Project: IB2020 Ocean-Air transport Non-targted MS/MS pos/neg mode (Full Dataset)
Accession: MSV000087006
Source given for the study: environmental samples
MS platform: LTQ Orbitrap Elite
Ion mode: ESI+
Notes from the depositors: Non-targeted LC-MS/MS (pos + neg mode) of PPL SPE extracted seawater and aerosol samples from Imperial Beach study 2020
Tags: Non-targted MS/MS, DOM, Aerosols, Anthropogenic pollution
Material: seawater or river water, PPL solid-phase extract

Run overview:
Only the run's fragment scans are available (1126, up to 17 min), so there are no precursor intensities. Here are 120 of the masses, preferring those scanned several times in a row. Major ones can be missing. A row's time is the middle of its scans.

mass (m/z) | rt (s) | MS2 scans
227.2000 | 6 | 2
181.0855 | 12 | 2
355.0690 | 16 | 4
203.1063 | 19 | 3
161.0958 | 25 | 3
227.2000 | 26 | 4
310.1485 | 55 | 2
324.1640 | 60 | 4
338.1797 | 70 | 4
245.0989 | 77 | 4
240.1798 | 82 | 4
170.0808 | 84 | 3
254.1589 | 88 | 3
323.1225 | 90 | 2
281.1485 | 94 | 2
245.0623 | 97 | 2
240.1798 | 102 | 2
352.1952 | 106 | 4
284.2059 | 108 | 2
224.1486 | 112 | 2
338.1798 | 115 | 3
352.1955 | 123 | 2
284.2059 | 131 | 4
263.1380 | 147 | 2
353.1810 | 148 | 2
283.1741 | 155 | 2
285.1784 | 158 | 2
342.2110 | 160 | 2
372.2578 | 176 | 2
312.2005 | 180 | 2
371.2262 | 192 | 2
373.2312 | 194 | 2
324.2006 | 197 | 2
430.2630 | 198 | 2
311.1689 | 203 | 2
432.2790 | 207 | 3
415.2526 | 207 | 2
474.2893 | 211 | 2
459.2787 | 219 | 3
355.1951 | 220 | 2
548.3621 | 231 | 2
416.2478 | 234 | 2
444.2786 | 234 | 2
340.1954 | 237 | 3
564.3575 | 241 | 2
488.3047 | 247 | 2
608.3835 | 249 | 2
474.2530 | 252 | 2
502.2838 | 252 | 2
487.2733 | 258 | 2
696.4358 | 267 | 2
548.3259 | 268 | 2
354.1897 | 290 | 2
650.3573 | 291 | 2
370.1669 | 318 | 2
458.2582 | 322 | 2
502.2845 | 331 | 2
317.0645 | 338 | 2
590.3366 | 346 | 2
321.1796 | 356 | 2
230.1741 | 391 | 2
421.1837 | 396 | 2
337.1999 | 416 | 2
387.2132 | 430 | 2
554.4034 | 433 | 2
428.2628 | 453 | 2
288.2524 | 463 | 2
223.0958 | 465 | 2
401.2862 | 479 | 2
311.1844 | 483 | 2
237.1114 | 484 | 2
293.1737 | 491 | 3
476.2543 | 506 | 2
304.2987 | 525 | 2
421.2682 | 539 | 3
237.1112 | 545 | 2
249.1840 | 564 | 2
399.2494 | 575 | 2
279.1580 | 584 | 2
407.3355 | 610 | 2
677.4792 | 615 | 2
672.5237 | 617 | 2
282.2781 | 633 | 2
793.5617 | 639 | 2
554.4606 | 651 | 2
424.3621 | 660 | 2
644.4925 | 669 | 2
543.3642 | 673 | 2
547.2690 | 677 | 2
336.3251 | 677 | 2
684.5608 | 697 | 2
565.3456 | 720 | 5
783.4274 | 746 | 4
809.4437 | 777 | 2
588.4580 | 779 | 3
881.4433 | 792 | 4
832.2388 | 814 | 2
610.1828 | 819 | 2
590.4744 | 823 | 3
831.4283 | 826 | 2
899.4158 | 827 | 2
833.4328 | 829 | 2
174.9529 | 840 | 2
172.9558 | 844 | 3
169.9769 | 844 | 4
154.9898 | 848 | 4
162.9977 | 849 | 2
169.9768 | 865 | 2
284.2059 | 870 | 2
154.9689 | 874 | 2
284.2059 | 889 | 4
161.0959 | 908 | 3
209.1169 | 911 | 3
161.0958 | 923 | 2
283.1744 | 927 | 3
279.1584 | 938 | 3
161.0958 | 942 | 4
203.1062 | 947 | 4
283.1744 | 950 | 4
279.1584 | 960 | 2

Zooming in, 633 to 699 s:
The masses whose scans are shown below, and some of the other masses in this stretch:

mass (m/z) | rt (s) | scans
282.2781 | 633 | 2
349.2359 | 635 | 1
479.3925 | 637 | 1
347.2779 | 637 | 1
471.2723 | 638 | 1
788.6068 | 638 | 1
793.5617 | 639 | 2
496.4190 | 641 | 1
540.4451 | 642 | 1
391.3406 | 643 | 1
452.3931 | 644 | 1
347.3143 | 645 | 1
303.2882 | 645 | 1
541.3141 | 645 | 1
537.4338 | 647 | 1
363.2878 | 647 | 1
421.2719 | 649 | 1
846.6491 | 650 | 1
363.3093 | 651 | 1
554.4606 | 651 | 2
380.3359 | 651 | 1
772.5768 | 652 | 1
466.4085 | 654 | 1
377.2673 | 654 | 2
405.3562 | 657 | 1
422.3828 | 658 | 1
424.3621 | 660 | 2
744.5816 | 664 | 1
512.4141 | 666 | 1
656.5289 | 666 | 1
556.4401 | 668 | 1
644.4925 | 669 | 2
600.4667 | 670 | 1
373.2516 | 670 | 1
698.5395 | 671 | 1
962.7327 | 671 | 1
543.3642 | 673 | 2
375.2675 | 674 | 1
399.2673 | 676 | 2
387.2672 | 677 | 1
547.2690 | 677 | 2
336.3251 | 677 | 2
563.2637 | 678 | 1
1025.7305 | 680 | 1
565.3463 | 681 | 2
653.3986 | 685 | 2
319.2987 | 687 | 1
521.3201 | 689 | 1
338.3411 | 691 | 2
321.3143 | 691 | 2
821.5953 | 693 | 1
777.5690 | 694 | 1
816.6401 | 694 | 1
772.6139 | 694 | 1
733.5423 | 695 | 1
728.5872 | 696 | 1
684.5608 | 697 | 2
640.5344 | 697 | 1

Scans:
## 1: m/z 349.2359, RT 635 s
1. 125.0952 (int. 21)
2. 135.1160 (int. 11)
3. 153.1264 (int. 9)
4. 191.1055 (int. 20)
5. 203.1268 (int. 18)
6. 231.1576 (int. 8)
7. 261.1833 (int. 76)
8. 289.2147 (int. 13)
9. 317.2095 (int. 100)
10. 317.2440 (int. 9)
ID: Fragment formulas: 317.2095 C20H29O3+, 261.1833 C17H25O2+, 125.0952 C8H13O+. The ion is C21H33O4+. Confidence 1.00.

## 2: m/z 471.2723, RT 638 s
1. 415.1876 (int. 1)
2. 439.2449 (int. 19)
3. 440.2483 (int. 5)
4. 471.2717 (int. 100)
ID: The ion is C28H39O6+. Confidence 0.90.
Ranked candidates for C28H38O6 [M+H]+:
methyl lucidenate F, COC(=O)CCC(C)C1CC(=O)C2(C)C3=C(C(=O)CC12C)C1(C)CCC(=O)C(C)(C)C1CC3=O: 0.37
methyl 20(21)-dehydrolucidenate A, C=C(CCC(=O)OC)C1CC(=O)C2(C)C3=C(C(=O)CC12C)C1(C)CCC(=O)C(C)(C)C1CC3O: 0.07
other: 0.56

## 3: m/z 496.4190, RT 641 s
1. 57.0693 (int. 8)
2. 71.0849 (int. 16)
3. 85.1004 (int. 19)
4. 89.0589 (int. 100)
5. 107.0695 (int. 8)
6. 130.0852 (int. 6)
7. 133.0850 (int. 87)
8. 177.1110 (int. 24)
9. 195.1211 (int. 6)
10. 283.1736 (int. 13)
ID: C26H58NO7+; most likely C26H54O7 as [M+NH4]+. No structure assigned. Confidence 0.97. Likely class: Organooxygen compounds.
Ranked candidates for C26H54O7 [M+NH4]+:
3,6,9,12,15,18-Hexaoxadotriacontan-1-ol, CCCCCCCCCCCCCCOCCOCCOCCOCCOCCOCCO: 0.57
other: 0.43

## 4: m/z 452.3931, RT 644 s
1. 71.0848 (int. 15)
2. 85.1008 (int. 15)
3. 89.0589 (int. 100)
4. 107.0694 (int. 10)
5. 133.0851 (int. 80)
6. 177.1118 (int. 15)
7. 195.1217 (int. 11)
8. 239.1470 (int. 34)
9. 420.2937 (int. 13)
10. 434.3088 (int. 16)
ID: Fragments: 239.1470 C10H23O6+, 85.1008 C6H13+, 71.0848 C5H11+. C24H54NO6+; most likely C24H50O6 as [M+NH4]+. No structure assigned. Confidence 0.91. Likely class: Organooxygen compounds.

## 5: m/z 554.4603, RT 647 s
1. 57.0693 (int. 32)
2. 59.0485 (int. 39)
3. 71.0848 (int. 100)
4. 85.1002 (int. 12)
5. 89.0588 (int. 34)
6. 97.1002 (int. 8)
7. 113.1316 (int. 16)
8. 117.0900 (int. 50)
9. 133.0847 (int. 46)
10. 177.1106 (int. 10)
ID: C29H64NO8+; most likely C29H60O8 as [M+NH4]+. No structure assigned. Confidence 0.95. Likely class: Organooxygen compounds.
Ranked candidates for C29H60O8 [M+NH4]+:
CCCCCCCCOCC(C)OCC(C)OCC(C)OCC(C)OCC(C)OCC(C)OCC(C)O (in silico): 0.14
CCCCC(CC)COCC(C)OCC(C)OCC(C)OCC(C)OCC(C)OCC(C)OCC(C)O (in silico): 0.06
other: 0.80

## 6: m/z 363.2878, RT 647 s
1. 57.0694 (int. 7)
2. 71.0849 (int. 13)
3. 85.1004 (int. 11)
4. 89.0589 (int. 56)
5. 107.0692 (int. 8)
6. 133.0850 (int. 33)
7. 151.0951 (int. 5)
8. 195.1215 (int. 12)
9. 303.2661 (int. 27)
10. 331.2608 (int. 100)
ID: Assigned product ions: 331.2608 C22H35O2+, 303.2661 C21H35O+, 85.1004 C6H13+, 71.0849 C5H11+. The ion is C23H39O3+. Confidence 0.94.

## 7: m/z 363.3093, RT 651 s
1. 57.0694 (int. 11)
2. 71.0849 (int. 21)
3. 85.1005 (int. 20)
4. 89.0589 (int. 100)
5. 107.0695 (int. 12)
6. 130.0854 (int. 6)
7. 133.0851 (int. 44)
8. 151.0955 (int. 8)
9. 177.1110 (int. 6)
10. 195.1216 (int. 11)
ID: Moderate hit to 3,6,9,12-Tetraoxatetracosan-1-ol, CCCCCCCCCCCCOCCOCCOCCOCCO; C20H42O5 as [M+H]+. The formula is firmer than the structure. The spectrum does not place double bonds or branches.

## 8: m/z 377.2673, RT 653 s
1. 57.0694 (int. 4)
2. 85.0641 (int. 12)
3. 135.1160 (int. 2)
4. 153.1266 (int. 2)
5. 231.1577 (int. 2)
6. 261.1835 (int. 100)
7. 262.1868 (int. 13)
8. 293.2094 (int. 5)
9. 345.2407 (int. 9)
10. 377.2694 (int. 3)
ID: The ion is C23H37O4+. Confidence 0.95.

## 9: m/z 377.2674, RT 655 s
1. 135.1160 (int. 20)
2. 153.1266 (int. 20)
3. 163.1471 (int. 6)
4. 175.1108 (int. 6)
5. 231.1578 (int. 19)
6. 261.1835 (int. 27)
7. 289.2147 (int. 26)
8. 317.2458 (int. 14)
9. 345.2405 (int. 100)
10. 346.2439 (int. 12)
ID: The ion is C23H37O4+. Confidence 0.99.

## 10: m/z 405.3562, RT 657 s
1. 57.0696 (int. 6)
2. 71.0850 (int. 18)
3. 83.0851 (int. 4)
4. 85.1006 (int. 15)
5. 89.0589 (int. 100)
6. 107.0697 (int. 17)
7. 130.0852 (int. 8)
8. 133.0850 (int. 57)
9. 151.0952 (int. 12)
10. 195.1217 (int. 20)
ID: C23H49O5+; most likely C23H48O5 as [M+H]+. No structure assigned. Confidence 0.96. Likely class: Organooxygen compounds.

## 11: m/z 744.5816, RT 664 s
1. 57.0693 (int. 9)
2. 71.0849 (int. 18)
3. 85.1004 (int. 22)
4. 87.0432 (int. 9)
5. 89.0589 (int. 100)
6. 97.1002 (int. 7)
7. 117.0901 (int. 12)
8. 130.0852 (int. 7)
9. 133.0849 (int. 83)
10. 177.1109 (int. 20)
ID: C38H82NO12+; most likely C38H78O12 as [M+NH4]+. No structure assigned. Confidence 0.98. Likely class: Organooxygen compounds.
Ranked candidates for C38H78O12 [M+NH4]+:
CCCCCCCCCCCCCCCCOCCOCCOCCOCCOCCOCCOCCOCCOCCOCCOCCO: 0.44
other: 0.56

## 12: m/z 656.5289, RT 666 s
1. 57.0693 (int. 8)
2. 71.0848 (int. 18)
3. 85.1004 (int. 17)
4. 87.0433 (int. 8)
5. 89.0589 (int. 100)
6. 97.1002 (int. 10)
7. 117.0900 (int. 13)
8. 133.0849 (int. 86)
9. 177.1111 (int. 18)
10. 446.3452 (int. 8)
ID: [M+NH4]+ of C34H70O10; a weak lead is CCCCCCCCCCCCCCCCOCCOCCOCCOCCOCCOCCOCCOCCOCCO or something close to it. Confidence 0.69. Likely class: Organooxygen compounds.

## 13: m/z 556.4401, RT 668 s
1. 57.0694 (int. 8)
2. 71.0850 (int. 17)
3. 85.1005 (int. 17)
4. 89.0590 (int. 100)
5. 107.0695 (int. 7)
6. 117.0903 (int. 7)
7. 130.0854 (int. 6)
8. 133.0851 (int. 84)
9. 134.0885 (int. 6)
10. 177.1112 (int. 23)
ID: The ion is C28H62NO9+. Confidence 1.00. Likely class: Organooxygen compounds.

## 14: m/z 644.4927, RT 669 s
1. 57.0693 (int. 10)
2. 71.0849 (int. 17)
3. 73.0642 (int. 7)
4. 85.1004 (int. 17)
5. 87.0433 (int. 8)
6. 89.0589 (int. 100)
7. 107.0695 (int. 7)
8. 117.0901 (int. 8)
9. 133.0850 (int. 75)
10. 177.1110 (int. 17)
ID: Fragment formulas: 133.0850 C6H13O3+, 89.0589 C4H9O2+, 85.1004 C6H13+, 71.0849 C5H11+. [M+NH4]+ of C32H66O11; a weak lead is CCCCCCCCCCCCOCCOCCOCCOCCOCCOCCOCCOCCOCCOCCO or something close to it. Confidence 0.54. Likely class: Organooxygen compounds.

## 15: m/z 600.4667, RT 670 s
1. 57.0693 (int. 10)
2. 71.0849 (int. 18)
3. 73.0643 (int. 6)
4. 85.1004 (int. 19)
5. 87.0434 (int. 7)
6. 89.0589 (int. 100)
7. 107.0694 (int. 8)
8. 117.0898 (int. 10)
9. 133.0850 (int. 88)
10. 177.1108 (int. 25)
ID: The ion is C30H66NO10+. Confidence 1.00. Likely class: Organooxygen compounds.

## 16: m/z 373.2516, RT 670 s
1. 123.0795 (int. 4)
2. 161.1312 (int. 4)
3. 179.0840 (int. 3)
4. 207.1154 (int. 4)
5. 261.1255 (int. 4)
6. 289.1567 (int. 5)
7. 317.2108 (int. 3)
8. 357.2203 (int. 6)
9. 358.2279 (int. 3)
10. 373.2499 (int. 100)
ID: Low-mass fragments fit 161.1312 C12H17+, 123.0795 C8H11O+. No formula scored well. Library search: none.

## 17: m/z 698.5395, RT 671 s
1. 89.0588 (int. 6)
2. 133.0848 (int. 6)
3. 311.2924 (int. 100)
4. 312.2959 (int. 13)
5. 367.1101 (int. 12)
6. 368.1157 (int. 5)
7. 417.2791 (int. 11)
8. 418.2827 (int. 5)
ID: Fragments: 311.2924 C20H39O2+, 89.0588 C4H9O2+. [M+NH4]+ of C36H72O11; probably CCCCCCCCCCCCCCCCCC(=O)OCCOCCOCCOCCOCCOCCOCCOCCOCCO or a near isomer. Confidence 0.72. Likely class: Fatty Acyls.

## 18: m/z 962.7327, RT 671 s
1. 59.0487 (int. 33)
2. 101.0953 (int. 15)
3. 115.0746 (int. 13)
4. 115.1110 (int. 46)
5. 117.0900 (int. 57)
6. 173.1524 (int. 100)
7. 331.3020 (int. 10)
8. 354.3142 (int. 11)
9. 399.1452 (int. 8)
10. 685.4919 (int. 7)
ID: Low-mass fragments fit 173.1524 C10H21O2+, 117.0900 C6H13O2+, 115.1110 C7H15O+, 101.0953 C6H13O+, 59.0487 C3H7O+. No formula scored well. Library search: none.

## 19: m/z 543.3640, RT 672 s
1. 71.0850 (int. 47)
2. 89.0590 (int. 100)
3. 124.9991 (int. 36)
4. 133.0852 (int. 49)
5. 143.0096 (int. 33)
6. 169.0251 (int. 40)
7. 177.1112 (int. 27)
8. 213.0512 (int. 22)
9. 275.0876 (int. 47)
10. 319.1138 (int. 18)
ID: C26H56O9P+; most likely C26H55O9P as [M+H]+. No structure assigned. Confidence 0.95. Likely class: Organic phosphoric acids and derivatives.

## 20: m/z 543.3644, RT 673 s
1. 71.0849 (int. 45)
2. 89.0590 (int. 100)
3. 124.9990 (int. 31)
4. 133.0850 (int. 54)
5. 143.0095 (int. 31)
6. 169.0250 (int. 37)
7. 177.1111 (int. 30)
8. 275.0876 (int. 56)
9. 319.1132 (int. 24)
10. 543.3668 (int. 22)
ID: C26H56O9P+; most likely C26H55O9P as [M+H]+. No structure assigned. Confidence 0.95. Likely class: Organic phosphoric acids and derivatives.

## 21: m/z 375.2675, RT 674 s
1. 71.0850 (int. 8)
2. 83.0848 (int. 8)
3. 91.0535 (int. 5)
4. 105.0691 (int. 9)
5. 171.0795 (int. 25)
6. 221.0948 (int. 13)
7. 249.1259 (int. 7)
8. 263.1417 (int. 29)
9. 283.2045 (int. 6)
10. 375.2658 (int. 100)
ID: Peaks explained: 263.1417 C19H19O+, 221.0948 C16H13O+, 171.0795 C12H11O+, 105.0691 C8H9+. Best ion formula, uncertain: C27H35O+. Confidence 0.76.

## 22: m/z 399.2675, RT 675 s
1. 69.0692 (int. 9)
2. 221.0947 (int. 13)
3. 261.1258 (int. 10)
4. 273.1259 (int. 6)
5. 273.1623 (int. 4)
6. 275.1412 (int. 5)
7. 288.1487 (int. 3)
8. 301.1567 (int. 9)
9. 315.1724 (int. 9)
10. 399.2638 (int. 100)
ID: Assigned ions: 315.1724 C23H23O+, 301.1567 C22H21O+, 273.1259 C20H17O+, 261.1258 C19H17O+, 221.0947 C16H13O+, 69.0692 C5H9+. Level 4: C29H35O+.

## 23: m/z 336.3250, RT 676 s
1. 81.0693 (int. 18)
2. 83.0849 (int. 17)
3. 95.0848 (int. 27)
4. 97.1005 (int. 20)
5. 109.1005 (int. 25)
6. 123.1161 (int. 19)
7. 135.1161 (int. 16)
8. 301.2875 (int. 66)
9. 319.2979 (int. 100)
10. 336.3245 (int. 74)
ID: Losses from the precursor: NH3 to 319.2979, H2O + NH3 to 301.2875. Fragments: 319.2979 C22H39O+, 301.2875 C22H37+, 109.1005 C8H13+, 95.0848 C7H11+. Tentatively the lipid FA 22:2 amide (C22H41NO, [M+H]+). Confidence 0.63.

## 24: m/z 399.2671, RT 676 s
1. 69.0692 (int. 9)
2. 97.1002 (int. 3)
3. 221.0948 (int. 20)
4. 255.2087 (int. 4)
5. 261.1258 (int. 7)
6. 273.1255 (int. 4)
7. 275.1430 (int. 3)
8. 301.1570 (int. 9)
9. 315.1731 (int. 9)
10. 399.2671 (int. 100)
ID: The ion is best explained as C29H35O+.

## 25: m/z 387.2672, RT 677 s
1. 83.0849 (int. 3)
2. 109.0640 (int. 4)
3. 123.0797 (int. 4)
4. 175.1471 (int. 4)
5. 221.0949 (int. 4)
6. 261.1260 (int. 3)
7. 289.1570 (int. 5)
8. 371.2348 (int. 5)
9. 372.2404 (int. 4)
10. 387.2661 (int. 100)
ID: Low-mass fragments fit 123.0797 C8H11O+, 109.0640 C7H9O+, 83.0849 C6H11+. No formula scored well. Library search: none.

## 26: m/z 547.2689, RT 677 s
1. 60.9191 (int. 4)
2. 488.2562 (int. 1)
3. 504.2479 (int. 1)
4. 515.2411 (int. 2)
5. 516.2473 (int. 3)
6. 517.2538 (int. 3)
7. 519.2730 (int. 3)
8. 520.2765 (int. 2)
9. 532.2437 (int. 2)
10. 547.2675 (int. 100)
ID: Losses from the precursor: CO to 519.2730, CH4O to 515.2411. Best ion formula, uncertain: C34H35N4O3+.

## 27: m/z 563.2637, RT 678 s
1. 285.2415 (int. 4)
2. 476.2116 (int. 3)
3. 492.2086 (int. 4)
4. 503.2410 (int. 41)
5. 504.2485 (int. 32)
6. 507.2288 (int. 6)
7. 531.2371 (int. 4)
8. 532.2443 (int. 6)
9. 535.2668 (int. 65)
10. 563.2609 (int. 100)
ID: Losses from the precursor: CO to 535.2668, C2H4O2 to 503.2410. No formula scored well. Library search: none.

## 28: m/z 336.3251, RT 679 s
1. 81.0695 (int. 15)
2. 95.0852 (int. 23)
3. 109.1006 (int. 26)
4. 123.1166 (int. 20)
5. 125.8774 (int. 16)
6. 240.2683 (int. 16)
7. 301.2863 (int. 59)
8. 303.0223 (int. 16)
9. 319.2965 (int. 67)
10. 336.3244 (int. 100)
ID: The ion is C22H42NO+. Confidence 0.96.

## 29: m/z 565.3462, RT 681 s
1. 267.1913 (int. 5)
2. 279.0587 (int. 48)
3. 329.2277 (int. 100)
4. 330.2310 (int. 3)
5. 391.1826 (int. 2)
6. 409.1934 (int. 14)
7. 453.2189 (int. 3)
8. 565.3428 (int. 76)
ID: Best ion formula, uncertain: C26H55NaO9P+. A better scan would help confirm this. Confidence 0.84.

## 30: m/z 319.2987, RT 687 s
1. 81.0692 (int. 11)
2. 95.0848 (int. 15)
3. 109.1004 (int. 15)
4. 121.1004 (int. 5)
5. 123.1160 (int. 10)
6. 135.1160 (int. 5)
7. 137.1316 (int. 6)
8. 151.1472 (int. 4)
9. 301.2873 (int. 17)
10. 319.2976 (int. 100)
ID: Losses from the precursor: H2O to 301.2873. C22H39O+; most likely C22H40O2 as [M+H-H2O]+. No structure assigned. Confidence 0.82. Likely class: Fatty Acyls.

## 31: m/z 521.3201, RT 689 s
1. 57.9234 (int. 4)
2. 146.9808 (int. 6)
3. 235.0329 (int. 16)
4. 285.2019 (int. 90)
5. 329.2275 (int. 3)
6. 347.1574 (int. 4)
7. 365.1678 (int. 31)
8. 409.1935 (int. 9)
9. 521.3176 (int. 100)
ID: [M+Na]+ of C24H51O8P; a weak lead is bis[2-[2-(2-ethylhexoxy)ethoxy]ethyl] hydrogen phosphate, CCCCC(CC)COCCOCCOP(=O)(O)OCCOCCOCC(CC)CCCC or something close to it. Confidence 0.51. Likely class: Organic phosphoric acids and derivatives.

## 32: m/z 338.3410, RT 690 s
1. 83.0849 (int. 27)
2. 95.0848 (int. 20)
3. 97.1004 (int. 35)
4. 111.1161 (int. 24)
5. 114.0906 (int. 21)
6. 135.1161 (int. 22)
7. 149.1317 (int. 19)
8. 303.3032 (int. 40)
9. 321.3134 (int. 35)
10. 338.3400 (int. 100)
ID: Neutral losses: H3N (ammonia) to 321.3134. Lipid FA 22:1 amide (C22H43NO, [M+H]+), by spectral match. (fatty acid amide)

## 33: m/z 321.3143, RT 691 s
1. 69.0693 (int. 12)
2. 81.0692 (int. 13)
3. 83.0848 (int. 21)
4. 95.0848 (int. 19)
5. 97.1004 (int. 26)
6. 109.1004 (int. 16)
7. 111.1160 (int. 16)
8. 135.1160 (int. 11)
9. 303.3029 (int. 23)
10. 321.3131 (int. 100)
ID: Elutes with scan 32, and together they fit one molecule, C22H43NO, as [M+H]+ there and [M+H-NH3]+ here. So this ion is probably C22H41O+.

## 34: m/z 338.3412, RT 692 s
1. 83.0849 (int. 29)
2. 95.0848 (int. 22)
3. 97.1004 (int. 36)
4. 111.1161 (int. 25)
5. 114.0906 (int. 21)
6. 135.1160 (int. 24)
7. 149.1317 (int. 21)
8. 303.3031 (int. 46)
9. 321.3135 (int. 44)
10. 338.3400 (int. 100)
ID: C22H43NO, seen as [M+H]+: FA 22:1 amide. (fatty acid amide)

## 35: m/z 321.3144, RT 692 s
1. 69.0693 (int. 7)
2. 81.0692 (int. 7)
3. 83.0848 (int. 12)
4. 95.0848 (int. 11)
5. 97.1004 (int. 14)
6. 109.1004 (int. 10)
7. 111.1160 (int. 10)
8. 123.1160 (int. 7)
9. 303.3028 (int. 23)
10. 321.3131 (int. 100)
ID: Elutes with scan 32, and together they fit one molecule, C22H43NO, as [M+H]+ there and [M+H-NH3]+ here. So this ion is probably C22H41O+.

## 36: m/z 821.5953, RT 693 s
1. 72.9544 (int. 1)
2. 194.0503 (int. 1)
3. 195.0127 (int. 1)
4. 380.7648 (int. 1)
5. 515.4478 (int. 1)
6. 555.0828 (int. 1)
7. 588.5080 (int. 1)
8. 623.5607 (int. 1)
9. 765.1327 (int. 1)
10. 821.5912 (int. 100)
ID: Best ion formula, uncertain: C42H86NaO13+. This ion alone may not settle the call.

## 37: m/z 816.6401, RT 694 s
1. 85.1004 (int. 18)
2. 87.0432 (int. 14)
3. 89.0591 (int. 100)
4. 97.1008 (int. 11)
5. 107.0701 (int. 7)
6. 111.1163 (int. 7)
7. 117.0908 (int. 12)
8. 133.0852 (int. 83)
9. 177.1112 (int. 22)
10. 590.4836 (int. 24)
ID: C42H90NO13+; most likely C42H86O13 as [M+NH4]+. No structure assigned. Confidence 0.94. Likely class: Organooxygen compounds.
Ranked candidates for C42H86O13 [M+NH4]+:
CCCCCCCCCCCCCCCCCCOCCOCCOCCOCCOCCOCCOCCOCCOCCOCCOCCOCCO: 0.48
CCCCCCCCC(CCCCCCCC)COCCOCCOCCOCCOCCOCCOCCOCCOCCOCCOCCOCCO: 0.03
other: 0.49

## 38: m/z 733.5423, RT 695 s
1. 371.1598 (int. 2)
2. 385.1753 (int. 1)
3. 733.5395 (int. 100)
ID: The ion is C38H78NaO11+. This ion alone may not settle the call.

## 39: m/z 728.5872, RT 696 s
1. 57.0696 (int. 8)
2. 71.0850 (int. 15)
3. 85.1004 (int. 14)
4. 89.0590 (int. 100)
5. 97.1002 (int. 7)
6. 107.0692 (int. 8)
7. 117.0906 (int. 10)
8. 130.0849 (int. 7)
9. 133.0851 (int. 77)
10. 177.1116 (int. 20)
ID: Fragments: 117.0906 C6H13O2+, 85.1004 C6H13+, 71.0850 C5H11+. [M+NH4]+ of C38H78O11; a weak lead is CCCCCCCCCCCCCCCCCCOCCOCCOCCOCCOCCOCCOCCOCCOCCOCCO or something close to it. Confidence 0.67. Likely class: Organooxygen compounds.

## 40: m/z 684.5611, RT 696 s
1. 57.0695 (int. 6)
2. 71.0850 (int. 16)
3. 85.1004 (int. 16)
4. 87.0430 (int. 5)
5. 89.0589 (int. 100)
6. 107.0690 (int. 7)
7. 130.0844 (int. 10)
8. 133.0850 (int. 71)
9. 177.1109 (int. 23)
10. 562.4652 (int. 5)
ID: Fragments: 107.0690 C4H11O3+, 85.1004 C6H13+, 71.0850 C5H11+, 57.0695 C4H9+. [M+NH4]+ of C36H74O10; a weak lead is CCCCCCCCCCCCCCCCCCOCCOCCOCCOCCOCCOCCOCCOCCOCCO or something close to it. Confidence 0.52. Likely class: Organooxygen compounds.

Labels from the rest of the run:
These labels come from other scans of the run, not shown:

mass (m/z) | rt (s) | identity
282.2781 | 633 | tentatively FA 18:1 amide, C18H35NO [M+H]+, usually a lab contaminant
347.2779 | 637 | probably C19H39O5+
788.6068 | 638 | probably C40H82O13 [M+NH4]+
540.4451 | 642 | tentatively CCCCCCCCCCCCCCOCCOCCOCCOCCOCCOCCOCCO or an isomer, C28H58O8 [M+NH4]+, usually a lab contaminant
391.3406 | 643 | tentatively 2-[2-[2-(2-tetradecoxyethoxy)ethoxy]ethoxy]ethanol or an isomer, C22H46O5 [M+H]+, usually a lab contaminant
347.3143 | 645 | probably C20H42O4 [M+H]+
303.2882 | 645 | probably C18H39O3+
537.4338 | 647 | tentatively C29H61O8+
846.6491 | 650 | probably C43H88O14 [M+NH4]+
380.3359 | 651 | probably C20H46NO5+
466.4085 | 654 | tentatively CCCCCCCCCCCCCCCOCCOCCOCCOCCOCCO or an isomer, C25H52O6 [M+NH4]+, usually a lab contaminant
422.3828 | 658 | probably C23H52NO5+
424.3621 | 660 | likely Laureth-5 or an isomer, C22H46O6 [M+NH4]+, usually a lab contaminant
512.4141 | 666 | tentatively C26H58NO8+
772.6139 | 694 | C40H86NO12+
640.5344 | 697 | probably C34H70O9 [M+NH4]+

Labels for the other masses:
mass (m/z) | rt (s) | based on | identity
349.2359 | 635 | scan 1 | C21H33O4+
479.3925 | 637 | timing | probably [M+H]+ of the molecule that gives 496.4190 (C26H54O7)
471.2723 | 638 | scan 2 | C28H39O6+
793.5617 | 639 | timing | probably [M+Na]+ of the molecule that gives 788.6068 (C40H82O13)
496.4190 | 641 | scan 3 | probably C26H54O7 [M+NH4]+
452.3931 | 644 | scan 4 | probably C24H50O6 [M+NH4]+
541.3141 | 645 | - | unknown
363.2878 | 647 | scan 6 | C23H39O3+
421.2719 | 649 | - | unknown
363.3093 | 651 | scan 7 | tentatively 3,6,9,12-Tetraoxatetracosan-1-ol or an isomer, C20H42O5 [M+H]+, usually a lab contaminant
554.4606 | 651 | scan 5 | probably C29H60O8 [M+NH4]+
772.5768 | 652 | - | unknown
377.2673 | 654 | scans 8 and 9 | C23H37O4+
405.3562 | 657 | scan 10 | probably C23H48O5 [M+H]+
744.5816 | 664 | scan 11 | probably C38H78O12 [M+NH4]+
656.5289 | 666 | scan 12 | tentatively CCCCCCCCCCCCCCCCOCCOCCOCCOCCOCCOCCOCCOCCOCCO or an isomer, C34H70O10 [M+NH4]+, usually a lab contaminant
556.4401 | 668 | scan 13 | C28H62NO9+
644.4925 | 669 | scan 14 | tentatively CCCCCCCCCCCCOCCOCCOCCOCCOCCOCCOCCOCCOCCOCCO or an isomer, C32H66O11 [M+NH4]+, usually a lab contaminant
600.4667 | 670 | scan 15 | C30H66NO10+
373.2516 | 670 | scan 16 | unknown
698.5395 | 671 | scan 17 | likely CCCCCCCCCCCCCCCCCC(=O)OCCOCCOCCOCCOCCOCCOCCOCCOCCO or an isomer, C36H72O11 [M+NH4]+, usually a lab contaminant
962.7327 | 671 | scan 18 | unknown
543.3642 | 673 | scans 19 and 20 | probably C26H55O9P [M+H]+
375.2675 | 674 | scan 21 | tentatively C27H35O+
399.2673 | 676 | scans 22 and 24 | C29H35O+
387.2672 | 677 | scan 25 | unknown
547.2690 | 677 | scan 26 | tentatively C34H35N4O3+
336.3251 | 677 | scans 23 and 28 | tentatively FA 22:2 amide, C22H41NO [M+H]+, usually a lab contaminant
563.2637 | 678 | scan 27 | unknown
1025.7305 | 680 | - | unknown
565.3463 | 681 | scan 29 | tentatively C26H55NaO9P+
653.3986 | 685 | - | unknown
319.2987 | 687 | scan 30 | probably C22H40O2 [M+H-H2O]+
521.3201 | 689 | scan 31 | tentatively bis[2-[2-(2-ethylhexoxy)ethoxy]ethyl] hydrogen phosphate or an isomer, C24H51O8P [M+Na]+
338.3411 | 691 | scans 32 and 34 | putatively FA 22:1 amide, C22H43NO [M+H]+, usually a lab contaminant
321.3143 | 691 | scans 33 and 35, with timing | probably [M+H-NH3]+ of the molecule that gives 338.3411 (putatively FA 22:1 amide), usually a lab contaminant
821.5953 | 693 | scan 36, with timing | probably [M+Na]+ of the molecule that gives 816.6401 (C42H86O13)
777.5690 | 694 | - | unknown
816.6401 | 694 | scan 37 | probably C42H86O13 [M+NH4]+
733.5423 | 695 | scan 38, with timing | probably [M+Na]+ of the molecule that gives 728.5872 (C38H78O11), usually a lab contaminant
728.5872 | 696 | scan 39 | tentatively CCCCCCCCCCCCCCCCCCOCCOCCOCCOCCOCCOCCOCCOCCOCCOCCO or an isomer, C38H78O11 [M+NH4]+, usually a lab contaminant
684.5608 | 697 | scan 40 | tentatively CCCCCCCCCCCCCCCCCCOCCOCCOCCOCCOCCOCCOCCOCCOCCO or an isomer, C36H74O10 [M+NH4]+, usually a lab contaminant

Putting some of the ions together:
- At 638 s, 2 masses probably come from one molecule, C40H82O13: 788.6068 [M+NH4]+ and 793.5617 [M+Na]+.
- At 641 s, 2 masses probably come from one molecule, C26H54O7: 496.4190 [M+NH4]+ and 479.3925 [M+H]+.
- At 691 s, 2 masses probably come from one molecule, putatively FA 22:1 amide (C22H43NO), usually a lab contaminant: 338.3411 [M+H]+ and 321.3143 [M+H-NH3]+.
- At 694 s, 2 masses probably come from one molecule, C42H86O13: 816.6401 [M+NH4]+ and 821.5953 [M+Na]+.
- At 696 s, 2 masses probably come from one molecule, tentatively CCCCCCCCCCCCCCCCCCOCCOCCOCCOCCOCCOCCOCCOCCOCCOCCO or an isomer (C38H78O11), usually a lab contaminant: 728.5872 [M+NH4]+ and 733.5423 [M+Na]+.